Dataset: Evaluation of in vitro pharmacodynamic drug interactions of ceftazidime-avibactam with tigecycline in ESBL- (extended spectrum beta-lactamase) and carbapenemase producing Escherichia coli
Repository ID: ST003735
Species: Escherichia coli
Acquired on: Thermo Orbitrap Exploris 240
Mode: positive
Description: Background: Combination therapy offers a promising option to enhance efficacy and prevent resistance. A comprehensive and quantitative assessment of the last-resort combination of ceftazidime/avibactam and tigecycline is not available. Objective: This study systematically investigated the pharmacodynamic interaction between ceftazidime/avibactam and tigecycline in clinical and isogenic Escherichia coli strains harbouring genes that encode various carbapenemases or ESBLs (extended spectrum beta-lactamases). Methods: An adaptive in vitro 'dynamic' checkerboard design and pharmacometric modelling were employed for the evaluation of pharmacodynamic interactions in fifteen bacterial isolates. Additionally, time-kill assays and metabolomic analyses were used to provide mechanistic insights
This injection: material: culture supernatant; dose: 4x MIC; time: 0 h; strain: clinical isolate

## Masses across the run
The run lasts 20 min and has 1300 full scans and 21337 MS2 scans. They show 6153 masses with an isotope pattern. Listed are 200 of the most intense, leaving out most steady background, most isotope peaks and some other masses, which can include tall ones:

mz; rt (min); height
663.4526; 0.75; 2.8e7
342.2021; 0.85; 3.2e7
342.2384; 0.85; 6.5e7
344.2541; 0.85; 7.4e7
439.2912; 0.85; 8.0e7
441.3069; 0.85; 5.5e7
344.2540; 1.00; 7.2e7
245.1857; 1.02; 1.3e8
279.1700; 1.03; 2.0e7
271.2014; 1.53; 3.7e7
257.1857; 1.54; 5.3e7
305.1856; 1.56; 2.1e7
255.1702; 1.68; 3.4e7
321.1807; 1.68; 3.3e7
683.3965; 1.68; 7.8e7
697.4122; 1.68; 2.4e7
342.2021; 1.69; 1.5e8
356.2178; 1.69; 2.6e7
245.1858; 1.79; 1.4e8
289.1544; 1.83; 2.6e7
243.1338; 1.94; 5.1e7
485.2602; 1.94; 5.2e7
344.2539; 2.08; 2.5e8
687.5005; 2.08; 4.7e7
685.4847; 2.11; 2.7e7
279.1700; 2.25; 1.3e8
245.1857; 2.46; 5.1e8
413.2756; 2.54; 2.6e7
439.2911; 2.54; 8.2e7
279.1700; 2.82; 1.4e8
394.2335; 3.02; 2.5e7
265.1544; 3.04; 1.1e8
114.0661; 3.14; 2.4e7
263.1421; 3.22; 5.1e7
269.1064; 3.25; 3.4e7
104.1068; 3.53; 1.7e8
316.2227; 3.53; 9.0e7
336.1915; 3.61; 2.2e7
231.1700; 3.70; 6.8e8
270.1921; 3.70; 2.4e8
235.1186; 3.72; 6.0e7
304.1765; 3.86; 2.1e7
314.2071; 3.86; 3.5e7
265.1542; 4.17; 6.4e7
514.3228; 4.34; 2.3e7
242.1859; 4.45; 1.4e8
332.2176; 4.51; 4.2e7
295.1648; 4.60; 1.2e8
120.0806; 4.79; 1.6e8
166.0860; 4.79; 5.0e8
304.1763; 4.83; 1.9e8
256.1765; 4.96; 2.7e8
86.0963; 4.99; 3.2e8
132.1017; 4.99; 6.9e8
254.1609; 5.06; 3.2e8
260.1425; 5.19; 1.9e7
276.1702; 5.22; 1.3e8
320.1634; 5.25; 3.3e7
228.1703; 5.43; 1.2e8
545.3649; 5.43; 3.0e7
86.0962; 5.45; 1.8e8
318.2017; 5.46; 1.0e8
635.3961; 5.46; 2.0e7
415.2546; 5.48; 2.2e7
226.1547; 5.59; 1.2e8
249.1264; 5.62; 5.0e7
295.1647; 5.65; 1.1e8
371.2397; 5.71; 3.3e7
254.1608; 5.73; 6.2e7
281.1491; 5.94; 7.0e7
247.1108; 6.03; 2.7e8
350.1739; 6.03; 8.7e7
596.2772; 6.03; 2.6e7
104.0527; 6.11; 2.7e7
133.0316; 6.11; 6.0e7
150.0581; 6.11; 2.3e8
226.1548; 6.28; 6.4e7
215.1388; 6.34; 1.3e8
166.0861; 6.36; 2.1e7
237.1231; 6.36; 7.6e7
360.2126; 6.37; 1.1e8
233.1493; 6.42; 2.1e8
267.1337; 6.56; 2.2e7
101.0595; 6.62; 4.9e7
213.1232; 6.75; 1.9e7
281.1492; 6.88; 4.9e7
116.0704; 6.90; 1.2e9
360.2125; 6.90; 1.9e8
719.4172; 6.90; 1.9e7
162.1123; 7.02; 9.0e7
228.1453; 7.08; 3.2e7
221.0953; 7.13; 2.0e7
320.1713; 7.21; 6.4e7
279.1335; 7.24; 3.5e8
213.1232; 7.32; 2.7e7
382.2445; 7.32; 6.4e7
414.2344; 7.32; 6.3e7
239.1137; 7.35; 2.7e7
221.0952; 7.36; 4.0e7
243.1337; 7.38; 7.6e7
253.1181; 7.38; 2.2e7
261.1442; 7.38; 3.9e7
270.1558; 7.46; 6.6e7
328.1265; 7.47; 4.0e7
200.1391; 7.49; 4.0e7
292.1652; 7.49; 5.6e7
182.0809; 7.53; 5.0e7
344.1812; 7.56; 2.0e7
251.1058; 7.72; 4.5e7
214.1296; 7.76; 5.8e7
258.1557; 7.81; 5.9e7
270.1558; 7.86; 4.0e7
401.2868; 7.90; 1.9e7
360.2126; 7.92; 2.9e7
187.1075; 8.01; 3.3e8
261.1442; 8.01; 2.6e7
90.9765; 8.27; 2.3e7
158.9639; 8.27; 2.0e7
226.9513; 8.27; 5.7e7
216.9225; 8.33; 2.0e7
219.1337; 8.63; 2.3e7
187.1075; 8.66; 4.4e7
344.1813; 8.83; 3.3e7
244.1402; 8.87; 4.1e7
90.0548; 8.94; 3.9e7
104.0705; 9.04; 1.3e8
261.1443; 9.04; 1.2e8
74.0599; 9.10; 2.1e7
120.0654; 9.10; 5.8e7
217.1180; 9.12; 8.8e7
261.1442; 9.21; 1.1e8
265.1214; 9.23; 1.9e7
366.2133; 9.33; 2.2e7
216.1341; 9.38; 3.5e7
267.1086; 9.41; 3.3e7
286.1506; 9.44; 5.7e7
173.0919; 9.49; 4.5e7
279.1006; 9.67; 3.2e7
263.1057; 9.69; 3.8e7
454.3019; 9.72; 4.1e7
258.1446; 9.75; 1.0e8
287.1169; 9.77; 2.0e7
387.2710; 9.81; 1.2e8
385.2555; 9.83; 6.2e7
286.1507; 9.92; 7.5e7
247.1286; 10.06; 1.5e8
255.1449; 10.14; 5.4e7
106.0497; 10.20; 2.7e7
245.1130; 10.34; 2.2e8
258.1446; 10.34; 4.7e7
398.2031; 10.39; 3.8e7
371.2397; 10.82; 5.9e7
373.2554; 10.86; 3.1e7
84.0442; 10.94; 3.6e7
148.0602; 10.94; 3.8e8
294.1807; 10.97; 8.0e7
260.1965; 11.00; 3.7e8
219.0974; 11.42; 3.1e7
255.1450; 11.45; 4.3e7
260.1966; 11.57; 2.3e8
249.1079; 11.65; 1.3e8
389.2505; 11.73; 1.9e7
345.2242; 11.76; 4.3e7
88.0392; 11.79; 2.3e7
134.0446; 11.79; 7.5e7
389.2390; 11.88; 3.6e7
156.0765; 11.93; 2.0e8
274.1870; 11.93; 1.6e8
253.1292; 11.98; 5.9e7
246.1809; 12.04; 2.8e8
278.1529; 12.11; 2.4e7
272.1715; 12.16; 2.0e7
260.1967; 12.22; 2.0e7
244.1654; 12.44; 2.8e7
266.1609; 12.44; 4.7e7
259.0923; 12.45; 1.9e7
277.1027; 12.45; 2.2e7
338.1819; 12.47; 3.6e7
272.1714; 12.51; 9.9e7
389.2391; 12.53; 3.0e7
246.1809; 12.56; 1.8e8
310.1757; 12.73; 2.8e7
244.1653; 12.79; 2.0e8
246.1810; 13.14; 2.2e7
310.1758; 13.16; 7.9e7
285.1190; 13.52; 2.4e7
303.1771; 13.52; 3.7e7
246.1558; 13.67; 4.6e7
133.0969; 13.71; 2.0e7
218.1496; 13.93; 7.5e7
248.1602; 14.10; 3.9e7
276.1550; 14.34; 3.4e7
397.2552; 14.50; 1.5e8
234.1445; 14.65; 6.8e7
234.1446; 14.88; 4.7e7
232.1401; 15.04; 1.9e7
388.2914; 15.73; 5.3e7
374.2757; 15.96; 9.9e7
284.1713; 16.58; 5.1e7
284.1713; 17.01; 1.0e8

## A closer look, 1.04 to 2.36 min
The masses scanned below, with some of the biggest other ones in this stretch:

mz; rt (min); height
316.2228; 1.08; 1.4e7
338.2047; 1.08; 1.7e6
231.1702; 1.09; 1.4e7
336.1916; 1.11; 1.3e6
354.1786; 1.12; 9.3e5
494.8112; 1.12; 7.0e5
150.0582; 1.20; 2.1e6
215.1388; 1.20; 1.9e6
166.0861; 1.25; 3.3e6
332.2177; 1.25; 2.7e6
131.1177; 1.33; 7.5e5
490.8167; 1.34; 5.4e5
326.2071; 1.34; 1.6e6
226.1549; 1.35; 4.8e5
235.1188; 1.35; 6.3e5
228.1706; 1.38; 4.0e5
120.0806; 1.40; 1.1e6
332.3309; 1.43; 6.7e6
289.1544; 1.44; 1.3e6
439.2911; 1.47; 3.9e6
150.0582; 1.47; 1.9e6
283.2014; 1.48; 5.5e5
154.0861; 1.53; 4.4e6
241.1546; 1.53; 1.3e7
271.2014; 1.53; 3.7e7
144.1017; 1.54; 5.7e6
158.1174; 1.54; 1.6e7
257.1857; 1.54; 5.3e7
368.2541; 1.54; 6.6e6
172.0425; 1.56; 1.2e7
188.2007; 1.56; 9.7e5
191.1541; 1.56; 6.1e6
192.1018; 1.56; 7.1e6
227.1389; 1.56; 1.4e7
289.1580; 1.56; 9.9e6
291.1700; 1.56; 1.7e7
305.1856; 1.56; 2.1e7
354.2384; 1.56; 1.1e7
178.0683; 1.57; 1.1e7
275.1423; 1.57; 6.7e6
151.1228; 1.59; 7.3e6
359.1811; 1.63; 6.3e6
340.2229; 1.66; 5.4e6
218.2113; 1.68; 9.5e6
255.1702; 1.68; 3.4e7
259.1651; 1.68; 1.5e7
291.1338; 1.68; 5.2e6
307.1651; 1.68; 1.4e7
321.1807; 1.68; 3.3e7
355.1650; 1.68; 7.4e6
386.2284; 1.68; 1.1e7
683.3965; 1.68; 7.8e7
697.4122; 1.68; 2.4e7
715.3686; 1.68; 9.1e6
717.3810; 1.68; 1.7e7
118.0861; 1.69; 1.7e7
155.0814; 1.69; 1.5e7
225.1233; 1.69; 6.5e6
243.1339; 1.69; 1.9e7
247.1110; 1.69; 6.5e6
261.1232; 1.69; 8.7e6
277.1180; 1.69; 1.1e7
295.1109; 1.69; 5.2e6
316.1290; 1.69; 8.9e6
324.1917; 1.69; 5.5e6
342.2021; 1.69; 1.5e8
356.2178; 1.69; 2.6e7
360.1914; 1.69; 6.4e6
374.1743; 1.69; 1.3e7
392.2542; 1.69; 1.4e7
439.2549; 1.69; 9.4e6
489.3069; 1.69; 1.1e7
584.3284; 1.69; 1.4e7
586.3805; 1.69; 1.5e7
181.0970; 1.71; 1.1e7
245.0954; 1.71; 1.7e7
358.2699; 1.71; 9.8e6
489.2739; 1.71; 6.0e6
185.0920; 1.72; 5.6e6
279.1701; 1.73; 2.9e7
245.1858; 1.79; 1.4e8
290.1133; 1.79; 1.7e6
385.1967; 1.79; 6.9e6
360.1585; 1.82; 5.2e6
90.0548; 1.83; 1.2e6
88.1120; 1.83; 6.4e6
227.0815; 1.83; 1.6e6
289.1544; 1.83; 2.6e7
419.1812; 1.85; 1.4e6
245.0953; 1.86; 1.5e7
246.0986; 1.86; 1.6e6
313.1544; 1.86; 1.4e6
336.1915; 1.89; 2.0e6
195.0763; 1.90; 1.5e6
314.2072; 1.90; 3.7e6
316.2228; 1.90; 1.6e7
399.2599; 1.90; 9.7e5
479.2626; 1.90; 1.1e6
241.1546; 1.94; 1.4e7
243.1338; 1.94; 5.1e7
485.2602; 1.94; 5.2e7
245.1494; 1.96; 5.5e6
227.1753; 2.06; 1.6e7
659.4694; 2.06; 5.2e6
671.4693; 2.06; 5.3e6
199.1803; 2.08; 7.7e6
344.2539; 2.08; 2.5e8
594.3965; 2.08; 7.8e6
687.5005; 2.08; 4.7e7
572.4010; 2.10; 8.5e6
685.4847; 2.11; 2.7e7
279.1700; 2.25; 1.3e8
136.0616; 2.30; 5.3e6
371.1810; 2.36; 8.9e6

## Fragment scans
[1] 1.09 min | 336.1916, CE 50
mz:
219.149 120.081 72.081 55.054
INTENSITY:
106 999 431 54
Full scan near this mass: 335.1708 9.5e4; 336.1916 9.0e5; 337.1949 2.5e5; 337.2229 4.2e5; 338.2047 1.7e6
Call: Ion C17H26N3O4+, likely [M+H]+ of C17H25N3O4; structure open. Confidence 0.99.
Assigned peaks:
  55.054: C4H7+
  72.081: C4H10N+
  120.081: C8H10N+
  219.149: C13H19N2O+
Structure candidates for C17H25N3O4 [M+H]+, most likely first:
  Phe-Val-Ala, CC(NC(=O)C(NC(=O)C(N)Cc1ccccc1)C(C)C)C(=O)O: 12%
  Val-Phe-Ala, CC(NC(=O)C(Cc1ccccc1)NC(=O)C(N)C(C)C)C(=O)O: 8%
  something else: 80%

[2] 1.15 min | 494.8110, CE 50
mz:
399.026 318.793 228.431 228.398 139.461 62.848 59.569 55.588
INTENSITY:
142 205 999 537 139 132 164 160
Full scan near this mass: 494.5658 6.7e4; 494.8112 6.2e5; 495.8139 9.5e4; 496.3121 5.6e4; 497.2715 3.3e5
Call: Likely inorganic or metal-containing ion. A better scan would help confirm this. Confidence 0.78.

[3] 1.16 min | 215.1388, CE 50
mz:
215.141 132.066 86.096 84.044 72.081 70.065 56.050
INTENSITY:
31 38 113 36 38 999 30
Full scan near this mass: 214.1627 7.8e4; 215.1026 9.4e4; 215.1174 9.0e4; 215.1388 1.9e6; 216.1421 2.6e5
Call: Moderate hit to H-Pro-Val-OH, CC(C)C(NC(=O)C1CCCN1)C(=O)O; C10H18N2O3 as [M+H]+. The formula is firmer than the structure. Class: Organic acids and derivatives / Carboxylic acids and derivatives.
Assigned peaks:
  70.065: C4H8N+
  72.081: C4H10N+
  84.044: C4H6NO+
  86.096: C5H12N+
  215.141: C10H19N2O3+ precursor

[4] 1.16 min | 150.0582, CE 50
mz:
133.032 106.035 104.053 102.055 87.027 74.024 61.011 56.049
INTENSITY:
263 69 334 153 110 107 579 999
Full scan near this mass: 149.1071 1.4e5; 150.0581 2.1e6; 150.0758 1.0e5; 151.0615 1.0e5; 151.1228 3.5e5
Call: Level 2: Methionine | C5H11NO2S | [M+H]+ | CSCCC(N)C(=O)O. Class: Organic acids and derivatives / Carboxylic acids and derivatives.
Assigned peaks:
  56.049: C3H6N+ loss of C2H6O2S
  61.011: C2H5S+ loss of C3H7NO2
  74.024: C2H4NO2+ loss of C3H8S
  87.027: C4H7S+ loss of CH5NO2
  102.055: C4H8NO2+ loss of CH4S
  104.053: C4H10NS+ loss of CH2O2
  133.032: C5H9O2S+ loss of NH3

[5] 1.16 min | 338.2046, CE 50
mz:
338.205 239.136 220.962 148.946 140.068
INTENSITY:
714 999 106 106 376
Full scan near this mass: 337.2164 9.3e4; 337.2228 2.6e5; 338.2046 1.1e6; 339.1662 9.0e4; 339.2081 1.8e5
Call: Ion C15H29N3NaO4+, likely [M+Na]+ of C15H29N3O4; structure open. Confidence 0.98.
Assigned peaks:
  140.068: C5H11NNaO2+
  239.136: C10H20N2NaO3+ loss of C5H9NO
  338.205: C15H29N3NaO4+ precursor
Structure candidates for C15H29N3O4 [M+Na]+, most likely first:
  CC(C)C(N)C(=O)NC(C(=O)NC(C(=O)O)C(C)C)C(C)C: 46%
  something else: 54%

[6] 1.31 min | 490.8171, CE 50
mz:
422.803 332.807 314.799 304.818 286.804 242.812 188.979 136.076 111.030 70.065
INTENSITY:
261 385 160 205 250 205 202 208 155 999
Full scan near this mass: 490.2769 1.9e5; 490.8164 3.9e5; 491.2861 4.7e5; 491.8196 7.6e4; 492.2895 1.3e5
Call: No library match. Formula: undetermined. Low-mass fragments fit 136.076 C8H10NO+, 70.065 C4H8N+. Commonly read as 136.076 (tyrosine immonium), 70.065 (proline immonium), though other structures fit. The spectrum may be mixed.

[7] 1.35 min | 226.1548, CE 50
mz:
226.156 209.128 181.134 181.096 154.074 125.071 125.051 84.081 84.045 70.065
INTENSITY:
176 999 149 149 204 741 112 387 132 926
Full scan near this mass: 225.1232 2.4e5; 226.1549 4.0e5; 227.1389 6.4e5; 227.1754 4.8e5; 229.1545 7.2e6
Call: Ion C11H20N3O2+, likely [M+H]+ of C11H19N3O2; structure open. Confidence 0.81. Class: Carboxylic acids and derivatives.
Assigned peaks:
  70.065: C4H8N+
  84.045: C4H6NO+
  84.081: C5H10N+
  125.071: C6H9N2O+
  154.074: C7H10N2O2+•
  181.096: C9H13N2O2+ loss of C2H7N
  181.134: C10H17N2O+ loss of CH3NO
  209.128: C11H17N2O2+ loss of NH3
  226.156: C11H20N3O2+ precursor

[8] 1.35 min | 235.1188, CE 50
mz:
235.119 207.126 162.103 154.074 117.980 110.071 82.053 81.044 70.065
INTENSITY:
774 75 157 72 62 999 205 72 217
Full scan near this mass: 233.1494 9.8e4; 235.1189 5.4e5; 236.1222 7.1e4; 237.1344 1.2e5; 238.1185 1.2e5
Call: Level 2: Cyclo(his-pro) | C11H14N4O2 | [M+H]+ | O=C1NC(Cc2cnc[nH]2)C(=O)N2CCCC12. (Carboxylic acids and derivatives).
Assigned peaks:
  70.065: C4H8N+
  81.044: C4H5N2+
  110.071: C5H8N3+
  162.103: C9H12N3+ loss of C2H3NO2
  235.119: C11H15N4O2+ precursor

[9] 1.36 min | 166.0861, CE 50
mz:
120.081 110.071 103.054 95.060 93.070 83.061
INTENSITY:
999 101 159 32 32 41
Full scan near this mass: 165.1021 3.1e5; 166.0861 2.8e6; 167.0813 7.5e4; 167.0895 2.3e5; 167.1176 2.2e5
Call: The ion is C9H12NO2+. Confidence 1.00. Class: Carboxylic acids and derivatives. May be an in-source fragment.
Assigned peaks:
  103.054: C8H7+ loss of CH5NO2
  120.081: C8H10N+ loss of CH2O2

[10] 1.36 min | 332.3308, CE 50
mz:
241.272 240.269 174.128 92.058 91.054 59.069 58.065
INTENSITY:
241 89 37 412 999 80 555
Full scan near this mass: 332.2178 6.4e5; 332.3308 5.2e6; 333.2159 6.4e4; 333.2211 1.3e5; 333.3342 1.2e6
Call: [M]+ of C23H42N: Benzyl-dimethyl-tetradecylammonium, CCCCCCCCCCCCCC[N+](C)(C)Cc1ccccc1, or an isomer much like it. Confidence 0.94. Class: Benzene and substituted derivatives.
Assigned peaks:
  58.065: C3H8N+
  91.054: C7H7+
  240.269: C16H34N+ loss of C7H8

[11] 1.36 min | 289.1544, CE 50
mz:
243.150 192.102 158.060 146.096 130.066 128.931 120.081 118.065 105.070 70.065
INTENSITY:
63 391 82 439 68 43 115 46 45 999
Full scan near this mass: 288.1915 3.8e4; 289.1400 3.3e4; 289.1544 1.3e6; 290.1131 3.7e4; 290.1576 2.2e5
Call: Ion C16H21N2O3+, likely [M+H]+ of C16H20N2O3; structure open. Confidence 0.94. Class: Carboxylic acids and derivatives.
Assigned peaks:
  70.065: C4H8N+
  105.070: C8H9+
  118.065: C8H8N+
  120.081: C8H10N+
  130.066: C9H8N+
  146.096: C10H12N+
  158.060: C10H8NO+
  192.102: C11H14NO2+ loss of C5H7NO

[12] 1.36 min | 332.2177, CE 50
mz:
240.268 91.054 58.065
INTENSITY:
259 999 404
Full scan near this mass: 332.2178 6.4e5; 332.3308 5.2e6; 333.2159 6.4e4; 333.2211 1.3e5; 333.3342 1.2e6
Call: The ion is C15H30N3O5+. Another ion of the same compound would help confirm this. Confidence 0.92.
Assigned peaks:
  58.065: C3H8N+
  91.054: C7H7+

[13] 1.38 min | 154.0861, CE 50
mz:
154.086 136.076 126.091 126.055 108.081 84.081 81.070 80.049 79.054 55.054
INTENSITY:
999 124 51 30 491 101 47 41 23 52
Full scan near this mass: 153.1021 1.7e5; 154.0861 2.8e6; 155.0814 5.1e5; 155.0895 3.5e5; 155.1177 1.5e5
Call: The ion is C8H12NO2+. Confidence 1.00.
Assigned peaks:
  55.054: C4H7+ loss of C4H5NO2
  79.054: C6H7+ loss of C2H5NO2
  80.049: C5H6N+ loss of C3H6O2
  81.070: C6H9+ loss of C2H3NO2
  84.081: C5H10N+ loss of C3H2O2
  108.081: C7H10N+ loss of CH2O2
  126.055: C6H8NO2+ loss of C2H4
  126.091: C7H12NO+ loss of CO
  136.076: C8H10NO+ loss of H2O
  154.086: C8H12NO2+ precursor
Structure candidates for C8H11NO2 [M+H]+, most likely first:
  3-pyrrolidin-1-yl-2H-furan-5-one, O=C1C=C(N2CCCC2)CO1: 13%
  something else: 87%

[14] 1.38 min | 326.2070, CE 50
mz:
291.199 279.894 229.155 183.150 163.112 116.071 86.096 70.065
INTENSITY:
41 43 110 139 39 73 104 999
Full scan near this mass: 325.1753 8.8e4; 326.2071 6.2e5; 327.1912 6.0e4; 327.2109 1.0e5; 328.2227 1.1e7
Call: Ion C16H28N3O4+, likely [M+H]+ of C16H27N3O4; structure open. Confidence 0.99.
Assigned peaks:
  70.065: C4H8N+
  86.096: C5H12N+
  116.071: C5H10NO2+
  183.150: C10H19N2O+
  229.155: C11H21N2O3+ loss of C5H7NO
Structure candidates for C16H27N3O4 [M+H]+, most likely first:
  Pro-Ile-Pro, CCC(C)C(NC(=O)C1CCCN1)C(=O)N1CCCC1C(=O)O: 16%
  Ile-Pro-Pro, CCC(C)C(N)C(=O)N1CCCC1C(=O)N1CCCC1C(=O)O: 8%
  Pro-Leu-Pro, CC(C)CC(NC(=O)C1CCCN1)C(=O)N1CCCC1C(=O)O: 7%
  something else: 69%

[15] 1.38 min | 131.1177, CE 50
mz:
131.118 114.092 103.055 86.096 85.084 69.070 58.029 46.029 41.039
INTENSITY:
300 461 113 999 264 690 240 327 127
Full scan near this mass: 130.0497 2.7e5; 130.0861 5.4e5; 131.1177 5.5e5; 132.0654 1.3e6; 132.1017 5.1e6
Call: Ion C6H15N2O+, likely [M+H]+ of C6H14N2O; structure open. Confidence 0.97. Class: Carboxylic acids and derivatives.
Assigned peaks:
  41.039: C3H5+ loss of C3H10N2O
  46.029: CH4NO+ loss of C5H11N
  58.029: C2H4NO+ loss of C4H11N
  69.070: C5H9+ loss of CH6N2O
  86.096: C5H12N+ loss of CH3NO
  114.092: C6H12NO+ loss of NH3
  131.118: C6H15N2O+ precursor
Structure candidates for C6H14N2O [M+H]+, most likely first:
  N-(5-aminopentyl)formamide, NCCCCCNC=O: 45%
  something else: 55%

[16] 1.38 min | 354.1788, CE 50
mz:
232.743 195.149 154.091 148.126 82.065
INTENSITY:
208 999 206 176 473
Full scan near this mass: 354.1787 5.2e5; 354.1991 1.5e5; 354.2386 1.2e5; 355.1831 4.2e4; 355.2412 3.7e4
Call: Ion C15H29KN3O4+, likely [M+K]+ of C15H29N3O4; structure open. Another ion of the same compound would help confirm this. Confidence 0.92.
Assigned peaks:
  82.065: C5H8N+
  195.149: C11H19N2O+

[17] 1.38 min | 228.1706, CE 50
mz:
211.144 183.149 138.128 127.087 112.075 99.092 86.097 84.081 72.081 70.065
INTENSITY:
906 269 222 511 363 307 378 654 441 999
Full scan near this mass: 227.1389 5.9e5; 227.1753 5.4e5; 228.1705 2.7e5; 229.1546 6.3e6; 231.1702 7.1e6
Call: The ion is C11H22N3O2+. Confidence 0.99.
Assigned peaks:
  70.065: C4H8N+
  72.081: C4H10N+
  84.081: C5H10N+
  86.097: C5H12N+
  99.092: C5H11N2+
  112.075: C6H10NO+
  127.087: C6H11N2O+
  138.128: C9H16N+ loss of C2H6N2O2
  183.149: C10H19N2O+ loss of CH3NO
  211.144: C11H19N2O2+ loss of NH3
Structure candidates for C11H21N3O2 [M+H]+, most likely first:
  CC(C)CC1NC(=O)C(CCCN)NC1=O (in silico): 7%
  3-(4-aminobutyl)-6-propan-2-ylpiperazine-2,5-dione, CC(C)C1NC(=O)C(CCCCN)NC1=O (in silico): 4%
  something else: 89%

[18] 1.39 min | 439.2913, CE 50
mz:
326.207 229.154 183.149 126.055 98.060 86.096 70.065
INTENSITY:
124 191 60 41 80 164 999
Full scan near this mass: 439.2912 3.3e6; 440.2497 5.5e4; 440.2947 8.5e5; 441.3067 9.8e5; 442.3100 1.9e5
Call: Ion C22H39N4O5+, likely [M+H]+ of C22H38N4O5; structure open. Confidence 0.99. Class: Polypeptides.
Assigned peaks:
  70.065: C4H8N+
  86.096: C5H12N+
  98.060: C5H8NO+
  126.055: C6H8NO2+
  183.149: C10H19N2O+
  229.154: C11H21N2O3+
  326.207: C16H28N3O4+
Structure candidates for C22H38N4O5 [M+H]+, most likely first:
  CC(C)CC(N)C(=O)N1CCCC1C(=O)N1CCCC1C(=O)NC(CC(C)C)C(=O)O: 4%
  CCC(C)C(NC(=O)C1CCCN1C(=O)C1CCCN1C(=O)C(N)CC(C)C)C(=O)O (in silico): 4%
  CCC(C)C(N)C(=O)N1CCCC1C(=O)N1CCCC1C(=O)NC(C(=O)O)C(C)CC (in silico): 3%
  CCC(C)C(N)C(=O)N1CCCC1C(=O)N1CCCC1C(=O)NC(CC(C)C)C(=O)O (in silico): 3%
  something else: 86%

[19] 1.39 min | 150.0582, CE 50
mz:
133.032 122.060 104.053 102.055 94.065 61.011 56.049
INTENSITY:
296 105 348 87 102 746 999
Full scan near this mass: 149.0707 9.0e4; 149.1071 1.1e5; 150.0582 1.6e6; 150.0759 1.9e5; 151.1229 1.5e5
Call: Putatively Methionine (C5H11NO2S, [M+H]+): O=C(O)C(N)CCSC. Class: Organic acids and derivatives > Carboxylic acids and derivatives.
Assigned peaks:
  56.049: C3H6N+ loss of C2H6O2S
  61.011: C2H5S+ loss of C3H7NO2
  102.055: C4H8NO2+ loss of CH4S
  104.053: C4H10NS+ loss of CH2O2
  133.032: C5H9O2S+ loss of NH3

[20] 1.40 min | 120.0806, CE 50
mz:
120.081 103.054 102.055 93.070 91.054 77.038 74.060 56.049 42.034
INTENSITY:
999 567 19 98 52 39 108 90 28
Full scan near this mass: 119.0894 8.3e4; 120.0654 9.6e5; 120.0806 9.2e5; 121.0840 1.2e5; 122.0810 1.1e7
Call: The ion is C8H10N+. Confidence 1.00.
Assigned peaks:
  42.034: C2H4N+ loss of C6H6
  56.049: C3H6N+ loss of C5H4
  77.038: C6H5+ loss of C2H5N
  91.054: C7H7+ loss of CH3N
  93.070: C7H9+ loss of HCN
  103.054: C8H7+ loss of NH3
  120.081: C8H10N+ precursor

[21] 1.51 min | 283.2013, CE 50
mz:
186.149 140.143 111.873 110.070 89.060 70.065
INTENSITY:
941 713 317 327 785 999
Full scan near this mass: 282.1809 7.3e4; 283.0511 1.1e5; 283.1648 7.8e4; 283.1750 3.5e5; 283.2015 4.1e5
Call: Ion C15H27N2O3+, likely [M+H]+ of C15H26N2O3; structure open. Confidence 0.74. Class: Carboxylic acids and derivatives. The spectrum may be mixed.
Assigned peaks:
  70.065: C4H8N+
  140.143: C9H18N+
  186.149: C10H20NO2+ loss of C5H7NO

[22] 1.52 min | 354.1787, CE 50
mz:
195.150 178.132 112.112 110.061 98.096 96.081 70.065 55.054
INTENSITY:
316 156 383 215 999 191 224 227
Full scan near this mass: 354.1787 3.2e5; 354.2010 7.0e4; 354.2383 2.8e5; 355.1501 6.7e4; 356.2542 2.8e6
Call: [M+K]+ of C15H29N3O4; probably CC(C)C(N)C(=O)NC(C(=O)NC(C(=O)O)C(C)C)C(C)C or a near isomer. Another ion of the same compound would help confirm this. Confidence 0.71. The spectrum may be mixed.
Assigned peaks:
  55.054: C4H7+
  70.065: C4H8N+
  96.081: C6H10N+
  98.096: C6H12N+
  110.061: C6H8NO+
  112.112: C7H14N+
  195.150: C11H19N2O+

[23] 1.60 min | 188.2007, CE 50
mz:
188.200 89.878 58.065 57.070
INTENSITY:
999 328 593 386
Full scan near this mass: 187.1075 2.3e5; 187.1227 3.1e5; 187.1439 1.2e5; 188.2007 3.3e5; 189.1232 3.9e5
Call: Ion C11H26NO+, likely [M+H]+ of C11H25NO; structure open. Confidence 0.84.
Assigned peaks:
  57.070: C4H9+
  58.065: C3H8N+
  188.200: C11H26NO+ precursor
Structure candidates for C11H25NO [M+H]+, most likely first:
  CCCCC(CC)COCCCN: 38%
  9-(dimethylamino)nonan-1-ol, CN(C)CCCCCCCCCO: 4%
  something else: 58%

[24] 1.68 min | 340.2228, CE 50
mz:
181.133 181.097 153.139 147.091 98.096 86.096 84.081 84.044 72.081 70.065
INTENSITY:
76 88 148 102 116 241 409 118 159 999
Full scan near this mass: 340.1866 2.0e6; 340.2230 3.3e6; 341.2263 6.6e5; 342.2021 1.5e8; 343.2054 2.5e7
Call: Ion C17H30N3O4+, likely [M+H]+ of C17H29N3O4; structure open. Confidence 0.86.
Assigned peaks:
  70.065: C4H8N+
  72.081: C4H10N+
  84.044: C4H6NO+
  84.081: C5H10N+
  86.096: C5H12N+
  98.096: C6H12N+
  147.091: C9H11N2+
  153.139: C9H17N2+
  181.097: C9H13N2O2+
  181.133: C10H17N2O+

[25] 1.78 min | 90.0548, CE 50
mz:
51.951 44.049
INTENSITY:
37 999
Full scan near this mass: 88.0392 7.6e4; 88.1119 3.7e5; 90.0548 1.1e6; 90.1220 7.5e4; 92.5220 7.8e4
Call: Ion C3H8NO2+, likely [M+H]+ of C3H7NO2; structure open. A better scan would help confirm this. Confidence 0.78.
Assigned peaks:
  44.049: C2H6N+ loss of CH2O2
Structure candidates for C3H7NO2 [M+H]+, most likely first:
  Alanine, CC(N)C(=O)O: 31%
  something else: 69%

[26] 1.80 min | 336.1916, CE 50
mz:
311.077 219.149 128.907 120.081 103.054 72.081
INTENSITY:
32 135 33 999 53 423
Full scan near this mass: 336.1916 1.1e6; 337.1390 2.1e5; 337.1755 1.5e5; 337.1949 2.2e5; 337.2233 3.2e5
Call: Ion C17H26N3O4+, likely [M+H]+ of C17H25N3O4; structure open. Confidence 1.00.
Assigned peaks:
  72.081: C4H10N+
  103.054: C8H7+
  120.081: C8H10N+
  219.149: C13H19N2O+

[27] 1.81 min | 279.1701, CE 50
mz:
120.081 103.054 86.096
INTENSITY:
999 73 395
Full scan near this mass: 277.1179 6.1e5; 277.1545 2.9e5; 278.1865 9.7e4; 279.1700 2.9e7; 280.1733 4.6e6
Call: [M+H]+ of C15H22N2O3; a weak lead is H-Phe-Leu-OH, CC(C)CC(NC(=O)C(N)Cc1ccccc1)C(=O)O or something close to it. Confidence 0.55. Class: Carboxylic acids and derivatives.
Assigned peaks:
  86.096: C5H12N+
  103.054: C8H7+
  120.081: C8H10N+

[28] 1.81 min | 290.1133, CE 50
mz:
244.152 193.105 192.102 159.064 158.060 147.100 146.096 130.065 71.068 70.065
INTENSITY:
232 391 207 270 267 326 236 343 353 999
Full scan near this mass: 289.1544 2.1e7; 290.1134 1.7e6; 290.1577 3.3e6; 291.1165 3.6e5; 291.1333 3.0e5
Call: [M+H]+ of C14H15N3O4; a weak lead is O=C1NC(CO)C(=O)N2C1CC1(O)c3ccccc3NC21 or something close to it. Confidence 0.51. The spectrum may be mixed.
Assigned peaks:
  70.065: C4H8N+
  130.065: C9H8N+
  146.096: C10H12N+
  158.060: C10H8NO+
  192.102: C11H14NO2+ loss of C3H2N2O2
Structure candidates for C14H15N3O4 [M+H]+, most likely first:
  O=C1NC(CO)C(=O)N2C1CC1(O)c3ccccc3NC21: 42%
  something else: 58%

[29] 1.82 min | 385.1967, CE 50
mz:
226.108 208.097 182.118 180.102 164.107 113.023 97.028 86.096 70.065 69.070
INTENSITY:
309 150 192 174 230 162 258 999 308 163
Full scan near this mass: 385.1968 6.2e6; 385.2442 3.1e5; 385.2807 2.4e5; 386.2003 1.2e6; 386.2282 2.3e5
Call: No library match. Tentative formulas, best first: C18H29N2O7+ 0.81. The first would be C18H28N2O7 as [M+H]+. If C18H29N2O7+: assigned product ions: 226.108 C11H16NO4+, 208.097 C11H14NO3+, 182.118 C10H16NO2+, 180.102 C10H14NO2+, 164.107 C10H14NO+, 113.023 C5H5O3+, 97.028 C5H5O2+, 86.096 C5H12N+, 70.065 C4H8N+, 69.070 C5H9+. Precursor loses C8H13NO5 to 182.118.

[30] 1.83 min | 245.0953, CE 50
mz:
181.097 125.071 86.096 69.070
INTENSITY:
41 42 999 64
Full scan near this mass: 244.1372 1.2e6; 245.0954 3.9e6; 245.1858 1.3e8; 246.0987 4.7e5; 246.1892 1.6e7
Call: Ion C10H17N2O3S+, likely [M+H]+ of C10H16N2O3S; structure open. Confidence 0.76. Class: Carboxylic acids and derivatives. The spectrum may be mixed.
Assigned peaks:
  69.070: C5H9+
  86.096: C5H12N+
  125.071: C6H9N2O+
  181.097: C9H13N2O2+ loss of CH4OS
Structure candidates for C10H16N2O3S [M+H]+, most likely first:
  Cyclo(L-Pro-OMet), C[S+]([O-])CCC1NC(=O)C2CCCN2C1=O: 15%
  something else: 85%

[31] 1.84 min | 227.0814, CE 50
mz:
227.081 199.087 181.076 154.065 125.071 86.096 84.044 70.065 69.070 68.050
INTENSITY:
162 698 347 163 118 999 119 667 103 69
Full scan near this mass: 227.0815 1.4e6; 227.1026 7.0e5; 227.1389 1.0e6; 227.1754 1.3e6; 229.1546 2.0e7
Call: Ion C13H11N2O2+, likely [M+H]+ of C13H10N2O2; structure open. The spectrum may be mixed.

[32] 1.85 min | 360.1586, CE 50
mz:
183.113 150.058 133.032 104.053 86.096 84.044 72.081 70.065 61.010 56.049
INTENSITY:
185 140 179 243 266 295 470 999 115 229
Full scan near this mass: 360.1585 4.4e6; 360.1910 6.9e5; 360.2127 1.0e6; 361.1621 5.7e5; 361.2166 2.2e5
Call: Ion C15H26N3O5S+, likely [M+H]+ of C15H25N3O5S; structure open. Confidence 0.71.
Assigned peaks:
  56.049: C3H6N+
  61.010: C2H5S+
  70.065: C4H8N+
  72.081: C4H10N+
  84.044: C4H6NO+
  86.096: C5H12N+
  104.053: C4H10NS+
  133.032: C5H9O2S+
  150.058: C5H12NO2S+
  183.113: C9H15N2O2+

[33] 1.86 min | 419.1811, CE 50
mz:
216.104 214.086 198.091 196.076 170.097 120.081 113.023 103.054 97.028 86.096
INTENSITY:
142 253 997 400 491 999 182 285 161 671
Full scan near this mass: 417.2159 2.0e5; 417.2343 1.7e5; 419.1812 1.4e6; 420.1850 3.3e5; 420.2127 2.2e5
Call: Tentative composition C21H27N2O7+. The call may need more than this one scan. Confidence 0.70.
Assigned peaks:
  86.096: C5H12N+
  97.028: C5H5O2+
  103.054: C8H7+
  113.023: C5H5O3+
  120.081: C8H10N+
  170.097: C12H12N+
  196.076: C13H10NO+
  198.091: C13H12NO+
  214.086: C13H12NO2+

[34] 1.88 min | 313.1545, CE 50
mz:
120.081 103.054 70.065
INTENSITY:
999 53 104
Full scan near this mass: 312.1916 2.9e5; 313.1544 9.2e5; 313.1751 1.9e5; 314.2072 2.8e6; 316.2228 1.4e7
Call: [M+H]+ of C18H20N2O3; probably Phe-Phe, NC(Cc1ccccc1)C(=O)NC(Cc1ccccc1)C(=O)O or a near isomer. Confidence 0.81. Class: Carboxylic acids and derivatives.
Assigned peaks:
  70.065: C4H8N+
  103.054: C8H7+
  120.081: C8H10N+

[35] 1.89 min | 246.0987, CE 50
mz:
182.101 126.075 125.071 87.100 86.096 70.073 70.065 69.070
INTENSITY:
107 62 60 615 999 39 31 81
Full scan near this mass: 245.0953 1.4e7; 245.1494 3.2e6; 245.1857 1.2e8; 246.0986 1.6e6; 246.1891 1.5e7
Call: Ion C10H17N2O3S+, likely [M+H]+ of C10H16N2O3S; structure open. Confidence 0.70. Class: Carboxylic acids and derivatives. The selected precursor is its M+1 isotope peak. The spectrum may be mixed.

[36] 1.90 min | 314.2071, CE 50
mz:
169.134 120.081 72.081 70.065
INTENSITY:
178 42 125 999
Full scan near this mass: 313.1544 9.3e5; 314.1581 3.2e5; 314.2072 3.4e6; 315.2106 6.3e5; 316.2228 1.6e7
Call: [M+H]+ of C15H27N3O4; a weak lead is Pro-Val-Val, CC(C)C(NC(=O)C(NC(=O)C1CCCN1)C(C)C)C(=O)O or something close to it. Confidence 0.67.
Assigned peaks:
  70.065: C4H8N+
  72.081: C4H10N+
  120.081: C8H10N+
  169.134: C9H17N2O+

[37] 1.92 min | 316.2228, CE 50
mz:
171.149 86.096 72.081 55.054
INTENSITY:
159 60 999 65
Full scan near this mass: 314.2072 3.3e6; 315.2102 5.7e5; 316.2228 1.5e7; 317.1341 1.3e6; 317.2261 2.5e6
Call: [M+H]+ of C15H29N3O4; probably CC(C)C(N)C(=O)NC(C(=O)NC(C(=O)O)C(C)C)C(C)C or a near isomer. Confidence 0.77. Class: Polypeptides.
Assigned peaks:
  55.054: C4H7+
  72.081: C4H10N+
  86.096: C5H12N+
  171.149: C9H19N2O+

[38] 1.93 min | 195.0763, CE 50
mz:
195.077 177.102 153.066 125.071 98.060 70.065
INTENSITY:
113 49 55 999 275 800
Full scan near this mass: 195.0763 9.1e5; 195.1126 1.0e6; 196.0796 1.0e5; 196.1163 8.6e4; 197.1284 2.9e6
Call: [M+H-H2O]+ of C9H12N2O4; a weak lead is O=C(O)CC1NC(=O)C2CCCN2C1=O or something close to it. Confidence 0.60. The spectrum may be mixed.
Assigned peaks:
  70.065: C4H8N+
  98.060: C5H8NO+ loss of C4H3NO2
  125.071: C6H9N2O+ loss of C3H2O2
  153.066: C7H9N2O2+ loss of C2H2O
  195.077: C9H11N2O3+ precursor

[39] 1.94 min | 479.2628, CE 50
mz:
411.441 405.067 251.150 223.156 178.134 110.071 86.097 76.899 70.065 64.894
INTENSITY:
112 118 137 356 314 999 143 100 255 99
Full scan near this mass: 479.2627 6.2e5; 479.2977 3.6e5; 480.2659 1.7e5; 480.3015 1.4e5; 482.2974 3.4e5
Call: Ion C22H40KN4O5+, likely [M+K]+ of C22H40N4O5; structure open. Another ion of the same compound would help confirm this. Confidence 0.88.
Assigned peaks:
  70.065: C4H8N+
  86.097: C5H12N+
  110.071: C5H8N3+
  178.134: C10H16N3+
  223.156: C11H24KN2+
  251.150: C12H19N4O2+

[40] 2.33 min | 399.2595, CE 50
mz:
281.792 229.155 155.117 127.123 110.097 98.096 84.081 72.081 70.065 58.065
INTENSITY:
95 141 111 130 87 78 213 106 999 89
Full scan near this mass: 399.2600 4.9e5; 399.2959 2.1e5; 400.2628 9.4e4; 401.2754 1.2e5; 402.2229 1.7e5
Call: Ion C19H35N4O5+, likely [M+H]+ of C19H34N4O5; structure open. Confidence 0.91.
Assigned peaks:
  58.065: C3H8N+
  70.065: C4H8N+
  72.081: C4H10N+
  84.081: C5H10N+
  98.096: C6H12N+
  110.097: C7H12N+
  127.123: C7H15N2+
  155.117: C8H15N2O+
  229.155: C11H21N2O3+
Structure candidates for C19H34N4O5 [M+H]+, most likely first:
  CCC(C)C(NC(=O)C1CCCN1C(=O)C(NC(=O)C(C)N)C(C)C)C(=O)O: 18%
  CC(C)CC(NC(=O)C1CCCN1C(=O)C(NC(=O)C(C)N)C(C)C)C(=O)O (in silico): 4%
  something else: 78%

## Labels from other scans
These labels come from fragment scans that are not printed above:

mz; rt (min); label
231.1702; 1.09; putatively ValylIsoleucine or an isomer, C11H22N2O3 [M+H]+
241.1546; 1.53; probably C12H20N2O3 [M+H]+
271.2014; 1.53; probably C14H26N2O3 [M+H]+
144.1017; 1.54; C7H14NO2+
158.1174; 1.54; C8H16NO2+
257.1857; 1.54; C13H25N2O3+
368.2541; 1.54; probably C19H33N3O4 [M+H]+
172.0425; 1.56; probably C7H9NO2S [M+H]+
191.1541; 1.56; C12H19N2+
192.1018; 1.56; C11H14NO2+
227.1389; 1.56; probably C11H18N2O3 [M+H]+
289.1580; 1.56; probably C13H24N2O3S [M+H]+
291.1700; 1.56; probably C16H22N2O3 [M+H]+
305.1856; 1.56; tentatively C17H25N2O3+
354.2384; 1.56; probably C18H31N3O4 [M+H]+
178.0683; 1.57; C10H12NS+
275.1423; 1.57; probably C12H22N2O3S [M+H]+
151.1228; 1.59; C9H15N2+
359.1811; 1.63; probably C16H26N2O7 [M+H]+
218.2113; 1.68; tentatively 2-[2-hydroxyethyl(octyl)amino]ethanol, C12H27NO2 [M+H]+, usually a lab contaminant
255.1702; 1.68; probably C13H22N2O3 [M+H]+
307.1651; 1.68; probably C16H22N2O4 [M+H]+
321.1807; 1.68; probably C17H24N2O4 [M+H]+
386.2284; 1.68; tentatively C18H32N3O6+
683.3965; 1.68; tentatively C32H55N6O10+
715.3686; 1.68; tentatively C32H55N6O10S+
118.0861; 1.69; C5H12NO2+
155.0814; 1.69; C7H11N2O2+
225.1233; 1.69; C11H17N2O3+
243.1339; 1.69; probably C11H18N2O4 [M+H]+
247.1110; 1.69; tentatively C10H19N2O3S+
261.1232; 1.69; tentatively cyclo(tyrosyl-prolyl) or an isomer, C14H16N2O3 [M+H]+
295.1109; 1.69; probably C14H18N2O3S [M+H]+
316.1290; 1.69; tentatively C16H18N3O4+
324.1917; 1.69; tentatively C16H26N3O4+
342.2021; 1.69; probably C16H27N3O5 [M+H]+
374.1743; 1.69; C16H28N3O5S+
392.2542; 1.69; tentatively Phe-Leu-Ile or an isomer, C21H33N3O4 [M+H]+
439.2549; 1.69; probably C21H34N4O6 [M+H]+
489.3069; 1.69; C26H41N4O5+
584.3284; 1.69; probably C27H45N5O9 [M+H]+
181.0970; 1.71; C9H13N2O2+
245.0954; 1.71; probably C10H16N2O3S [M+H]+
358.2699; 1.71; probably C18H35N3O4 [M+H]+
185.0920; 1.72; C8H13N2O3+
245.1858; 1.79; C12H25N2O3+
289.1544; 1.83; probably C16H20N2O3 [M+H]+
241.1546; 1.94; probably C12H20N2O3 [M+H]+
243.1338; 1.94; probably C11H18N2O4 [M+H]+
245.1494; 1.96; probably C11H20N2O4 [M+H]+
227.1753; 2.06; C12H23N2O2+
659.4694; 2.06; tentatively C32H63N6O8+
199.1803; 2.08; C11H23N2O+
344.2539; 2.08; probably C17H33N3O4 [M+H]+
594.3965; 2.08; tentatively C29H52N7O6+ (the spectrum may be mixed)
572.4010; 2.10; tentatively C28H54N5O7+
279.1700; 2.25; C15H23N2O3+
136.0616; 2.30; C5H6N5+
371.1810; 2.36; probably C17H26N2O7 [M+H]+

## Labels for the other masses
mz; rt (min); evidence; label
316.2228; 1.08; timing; probably [M+H]+ of the molecule that gives 338.2047 (C15H29N3O4)
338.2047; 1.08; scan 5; probably C15H29N3O4 [M+Na]+
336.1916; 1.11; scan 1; probably C17H25N3O4 [M+H]+
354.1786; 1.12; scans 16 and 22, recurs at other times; likely CC(C)C(N)C(=O)NC(C(=O)NC(C(=O)O)C(C)C)C(C)C or an isomer, C15H29N3O4 [M+K]+ (the spectrum may be mixed) (perhaps background, or a peak's tail)
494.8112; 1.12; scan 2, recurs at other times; probably an inorganic or metal-containing ion (perhaps background, or a peak's tail)
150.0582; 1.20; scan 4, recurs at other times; putatively Methionine, C5H11NO2S [M+H]+ (perhaps background, or a peak's tail)
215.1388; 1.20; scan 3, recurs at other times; tentatively H-Pro-Val-OH or an isomer, C10H18N2O3 [M+H]+ (perhaps background, or a peak's tail)
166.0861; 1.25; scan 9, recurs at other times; C9H12NO2+ (perhaps background, or a peak's tail)
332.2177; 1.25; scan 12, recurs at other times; probably C15H30N3O5+ (perhaps background, or a peak's tail)
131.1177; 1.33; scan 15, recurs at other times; probably C6H14N2O [M+H]+ (perhaps background, or a peak's tail)
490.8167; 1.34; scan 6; unassigned
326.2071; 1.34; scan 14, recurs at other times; probably C16H27N3O4 [M+H]+ (perhaps background, or a peak's tail)
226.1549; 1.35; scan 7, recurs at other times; probably C11H19N3O2 [M+H]+ (perhaps background, or a peak's tail)
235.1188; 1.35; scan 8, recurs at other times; putatively Cyclo(his-pro), C11H14N4O2 [M+H]+ (perhaps background, or a peak's tail)
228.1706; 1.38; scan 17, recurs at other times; C11H22N3O2+ (perhaps background, or a peak's tail)
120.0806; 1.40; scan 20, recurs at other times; C8H10N+ (perhaps background, or a peak's tail)
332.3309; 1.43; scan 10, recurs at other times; Benzyl-dimethyl-tetradecylammonium or an isomer, C23H42N [M]+, usually a lab contaminant (perhaps background, or a peak's tail)
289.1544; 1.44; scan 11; probably C16H20N2O3 [M+H]+
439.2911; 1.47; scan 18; probably C22H38N4O5 [M+H]+
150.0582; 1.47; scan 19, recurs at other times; putatively Methionine, C5H11NO2S [M+H]+ (perhaps background, or a peak's tail)
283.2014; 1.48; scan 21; probably C15H26N2O3 [M+H]+ (the spectrum may be mixed)
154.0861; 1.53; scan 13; C8H12NO2+
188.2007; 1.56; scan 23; probably C11H25NO [M+H]+
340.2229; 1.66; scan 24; probably C17H29N3O4 [M+H]+
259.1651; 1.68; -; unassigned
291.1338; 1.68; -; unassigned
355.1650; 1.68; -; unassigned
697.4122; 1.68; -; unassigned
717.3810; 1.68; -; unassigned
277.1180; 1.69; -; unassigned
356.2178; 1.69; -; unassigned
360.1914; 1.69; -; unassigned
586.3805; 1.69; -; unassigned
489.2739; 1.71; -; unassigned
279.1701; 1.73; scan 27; tentatively H-Phe-Leu-OH or an isomer, C15H22N2O3 [M+H]+
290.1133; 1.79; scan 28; tentatively O=C1NC(CO)C(=O)N2C1CC1(O)c3ccccc3NC21 or an isomer, C14H15N3O4 [M+H]+ (the spectrum may be mixed)
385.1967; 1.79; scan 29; unassigned
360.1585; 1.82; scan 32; probably C15H25N3O5S [M+H]+
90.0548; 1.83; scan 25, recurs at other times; probably C3H7NO2 [M+H]+ (perhaps background, or a peak's tail)
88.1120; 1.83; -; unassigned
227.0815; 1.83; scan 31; probably C13H10N2O2 [M+H]+ (the spectrum may be mixed)
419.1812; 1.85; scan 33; tentatively C21H27N2O7+
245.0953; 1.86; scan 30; probably C10H16N2O3S [M+H]+ (the spectrum may be mixed)
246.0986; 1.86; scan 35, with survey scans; probably an isotope peak of 245.0953
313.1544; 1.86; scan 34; likely Phe-Phe or an isomer, C18H20N2O3 [M+H]+
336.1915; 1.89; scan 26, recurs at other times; probably C17H25N3O4 [M+H]+ (perhaps background, or a peak's tail)
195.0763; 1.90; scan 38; tentatively O=C(O)CC1NC(=O)C2CCCN2C1=O or an isomer, C9H12N2O4 [M+H-H2O]+ (the spectrum may be mixed)
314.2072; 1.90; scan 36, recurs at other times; tentatively Pro-Val-Val or an isomer, C15H27N3O4 [M+H]+ (perhaps background, or a peak's tail)
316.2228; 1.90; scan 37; likely CC(C)C(N)C(=O)NC(C(=O)NC(C(=O)O)C(C)C)C(C)C or an isomer, C15H29N3O4 [M+H]+
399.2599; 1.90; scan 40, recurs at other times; probably C19H34N4O5 [M+H]+ (perhaps background, or a peak's tail)
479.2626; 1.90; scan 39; probably C22H40N4O5 [M+K]+
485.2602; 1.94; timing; probably [2M+H]+ of the molecule that gives 243.1338 (C11H18N2O4)
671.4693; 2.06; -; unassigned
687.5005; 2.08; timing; probably [2M+H]+ of the molecule that gives 344.2539 (C17H33N3O4)
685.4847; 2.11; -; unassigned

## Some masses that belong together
- At 1.08 min, 2 masses probably come from one molecule, C15H29N3O4: 338.2047 [M+Na]+ and 316.2228 [M+H]+.
- At 1.94 min, 2 masses probably come from one molecule, C11H18N2O4: 243.1338 [M+H]+ and 485.2602 [2M+H]+.
- At 2.08 min, 2 masses probably come from one molecule, C17H33N3O4: 344.2539 [M+H]+ and 687.5005 [2M+H]+.